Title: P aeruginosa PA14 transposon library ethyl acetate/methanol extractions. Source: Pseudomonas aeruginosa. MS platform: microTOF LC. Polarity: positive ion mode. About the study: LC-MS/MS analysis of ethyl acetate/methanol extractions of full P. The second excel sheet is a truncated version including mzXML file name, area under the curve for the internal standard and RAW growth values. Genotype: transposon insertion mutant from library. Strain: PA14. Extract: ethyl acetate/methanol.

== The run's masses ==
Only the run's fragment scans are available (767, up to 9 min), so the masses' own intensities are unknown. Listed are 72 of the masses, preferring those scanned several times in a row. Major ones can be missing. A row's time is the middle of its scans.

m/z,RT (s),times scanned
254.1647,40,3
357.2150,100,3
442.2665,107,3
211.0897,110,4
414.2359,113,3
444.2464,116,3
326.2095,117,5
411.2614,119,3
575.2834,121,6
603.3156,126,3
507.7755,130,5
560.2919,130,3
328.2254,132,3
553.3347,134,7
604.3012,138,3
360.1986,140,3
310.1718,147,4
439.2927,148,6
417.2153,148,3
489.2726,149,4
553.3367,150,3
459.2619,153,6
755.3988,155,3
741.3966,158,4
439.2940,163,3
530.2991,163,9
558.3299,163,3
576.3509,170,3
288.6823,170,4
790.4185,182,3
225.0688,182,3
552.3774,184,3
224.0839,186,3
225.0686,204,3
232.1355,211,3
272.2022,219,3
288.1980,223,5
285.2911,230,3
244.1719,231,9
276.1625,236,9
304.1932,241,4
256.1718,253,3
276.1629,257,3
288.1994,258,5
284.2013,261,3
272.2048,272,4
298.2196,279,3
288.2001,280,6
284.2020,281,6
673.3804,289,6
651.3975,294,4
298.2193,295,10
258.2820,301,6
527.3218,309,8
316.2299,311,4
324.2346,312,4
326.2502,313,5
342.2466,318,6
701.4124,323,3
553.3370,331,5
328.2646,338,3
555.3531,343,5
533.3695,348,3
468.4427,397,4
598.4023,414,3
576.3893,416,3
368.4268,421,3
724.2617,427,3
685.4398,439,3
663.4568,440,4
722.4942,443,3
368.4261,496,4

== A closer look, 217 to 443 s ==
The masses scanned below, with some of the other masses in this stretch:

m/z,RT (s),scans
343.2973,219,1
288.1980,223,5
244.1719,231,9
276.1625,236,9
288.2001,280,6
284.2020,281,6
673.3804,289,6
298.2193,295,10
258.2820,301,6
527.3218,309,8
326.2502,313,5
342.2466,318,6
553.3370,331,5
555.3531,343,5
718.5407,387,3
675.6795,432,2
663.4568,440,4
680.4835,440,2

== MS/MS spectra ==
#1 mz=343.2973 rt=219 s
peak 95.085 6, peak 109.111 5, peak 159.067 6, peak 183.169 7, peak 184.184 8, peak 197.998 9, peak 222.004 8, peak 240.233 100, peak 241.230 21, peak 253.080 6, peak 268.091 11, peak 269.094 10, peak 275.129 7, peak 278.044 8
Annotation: The ion is C19H39N2O3+. Class: Carboxylic acids and derivatives.
Assigned peaks:
241.230 C14H29N2O+
240.233 C15H30NO+
95.085 C7H11+

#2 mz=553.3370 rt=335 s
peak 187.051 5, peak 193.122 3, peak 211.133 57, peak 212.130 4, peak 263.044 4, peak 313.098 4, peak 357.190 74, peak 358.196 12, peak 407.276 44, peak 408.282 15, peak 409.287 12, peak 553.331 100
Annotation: C28H50NaO9+; most likely C28H50O9 as [M+Na]+. No structure assigned. Class: Fatty Acyls.
Assigned peaks:
553.331 precursor
407.276 C22H40NaO5+
193.122 C12H17O2+
Candidates for C28H50O9 [M+Na]+, with the chance of each:
CCCCCCC=CCC(CC(=O)OC(CCCCCCC)CC(=O)O)OC1OC(C)C(O)C(O)C1O (0.12)
CCCCCCCC=CC(CC(=O)O)OC(=O)CC(CCCCCCC)OC1OC(C)C(O)C(O)C1O (in silico) (0.11)
not listed (0.77)

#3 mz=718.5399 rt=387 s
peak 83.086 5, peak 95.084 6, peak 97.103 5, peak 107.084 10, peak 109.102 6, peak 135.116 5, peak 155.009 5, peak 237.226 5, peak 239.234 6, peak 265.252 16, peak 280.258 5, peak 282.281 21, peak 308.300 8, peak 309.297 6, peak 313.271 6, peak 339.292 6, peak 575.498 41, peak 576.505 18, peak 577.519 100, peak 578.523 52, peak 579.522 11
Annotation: C39H77NO8P+; most likely C39H76NO8P as [M+H]+. No structure assigned. Class: Glycerophospholipids.
Assigned peaks:
578.523 C33H73NO4P+
577.519 C37H69O4+
339.292 C21H39O3+
313.271 C19H37O3+
282.281 C18H36NO+
265.252 C18H33O+
239.234 C16H31O+
155.009 C3H8O5P+
135.116 C10H15+
109.102 C8H13+
107.084 C8H11+
95.084 C7H11+
83.086 C6H11+

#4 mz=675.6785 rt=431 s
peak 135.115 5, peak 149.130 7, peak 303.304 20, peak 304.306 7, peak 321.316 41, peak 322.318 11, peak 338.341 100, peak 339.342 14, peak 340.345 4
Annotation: The ion is C44H87N2O2+. Class: Fatty Acyls.
Assigned peaks:
338.341 C22H44NO+
321.316 C22H41O+
149.130 C6H17N2O2+
135.115 C10H15+

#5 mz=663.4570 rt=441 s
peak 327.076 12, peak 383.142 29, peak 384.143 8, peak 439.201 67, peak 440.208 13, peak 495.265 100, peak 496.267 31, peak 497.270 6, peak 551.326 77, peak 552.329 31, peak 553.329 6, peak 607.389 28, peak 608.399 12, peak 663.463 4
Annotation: [M+H]+ of C42H63O4P, probably Tris(2,4-di-tert-butylphenyl)phosphate, CC(C)(C)c1ccc(OP(=O)(Oc2ccc(C(C)(C)C)cc2C(C)(C)C)Oc2ccc(C(C)(C)C)cc2C(C)(C)C)c(C(C)(C)C)c1. Class: Organic phosphoric acids and derivatives.
Assigned peaks:
607.389 C38H56O4P+
551.326 C34H48O4P+
495.265 C30H40O4P+
439.201 C26H32O4P+
383.142 C22H24O4P+
327.076 C18H16O4P+
Candidates for C42H63O4P [M+H]+, with the chance of each:
Tris(2,4-di-tert-butylphenyl)phosphate, CC(C)(C)c1ccc(OP(=O)(Oc2ccc(C(C)(C)C)cc2C(C)(C)C)Oc2ccc(C(C)(C)C)cc2C(C)(C)C)c(C(C)(C)C)c1 (0.84)
not listed (0.16)

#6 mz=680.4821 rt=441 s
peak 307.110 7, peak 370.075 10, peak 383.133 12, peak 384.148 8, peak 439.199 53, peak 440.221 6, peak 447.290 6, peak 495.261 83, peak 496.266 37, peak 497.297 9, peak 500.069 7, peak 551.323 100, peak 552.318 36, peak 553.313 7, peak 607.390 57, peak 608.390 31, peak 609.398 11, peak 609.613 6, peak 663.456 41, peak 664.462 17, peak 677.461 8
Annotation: Appears at about the same time as scan 5, and together they fit one molecule, C42H63O4P, as [M+H]+ there and [M+NH4]+ here. That would make the ion C42H67NO4P+.
Assigned peaks:
663.456 C42H64O4P+
608.390 C37H55NO4P+
607.390 C38H56O4P+
552.318 C33H47NO4P+
551.323 C34H48O4P+
495.261 C30H40O4P+
439.199 C26H32O4P+

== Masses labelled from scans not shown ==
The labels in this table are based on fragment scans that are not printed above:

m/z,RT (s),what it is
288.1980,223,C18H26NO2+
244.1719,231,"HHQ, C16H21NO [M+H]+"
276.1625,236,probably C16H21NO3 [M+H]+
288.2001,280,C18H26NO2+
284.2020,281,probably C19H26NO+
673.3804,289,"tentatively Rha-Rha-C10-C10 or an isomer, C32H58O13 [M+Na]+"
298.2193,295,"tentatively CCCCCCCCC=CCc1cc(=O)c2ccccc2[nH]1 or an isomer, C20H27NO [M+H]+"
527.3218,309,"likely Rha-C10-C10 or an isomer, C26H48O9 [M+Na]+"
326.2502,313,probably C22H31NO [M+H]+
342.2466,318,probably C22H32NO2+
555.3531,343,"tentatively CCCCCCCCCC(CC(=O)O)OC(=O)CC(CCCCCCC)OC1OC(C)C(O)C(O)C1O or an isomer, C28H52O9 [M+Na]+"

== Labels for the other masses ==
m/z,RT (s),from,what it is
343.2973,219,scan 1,C19H39N2O3+
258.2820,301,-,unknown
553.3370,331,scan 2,probably C28H50O9 [M+Na]+
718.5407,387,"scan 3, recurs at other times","probably C39H76NO8P [M+H]+ (perhaps background, or a peak's tail)"
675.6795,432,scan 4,C44H87N2O2+
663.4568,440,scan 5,"likely Tris(2,4-di-tert-butylphenyl)phosphate, C42H63O4P [M+H]+, usually a lab contaminant"
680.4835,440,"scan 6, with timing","probably [M+NH4]+ of the molecule that gives 663.4568 (likely Tris(2,4-di-tert-butylphenyl)phosphate), usually a lab contaminant"

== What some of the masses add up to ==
- At 440 s, 2 masses probably come from one molecule, likely Tris(2,4-di-tert-butylphenyl)phosphate (C42H63O4P), usually a lab contaminant: 663.4568 [M+H]+ and 680.4835 [M+NH4]+.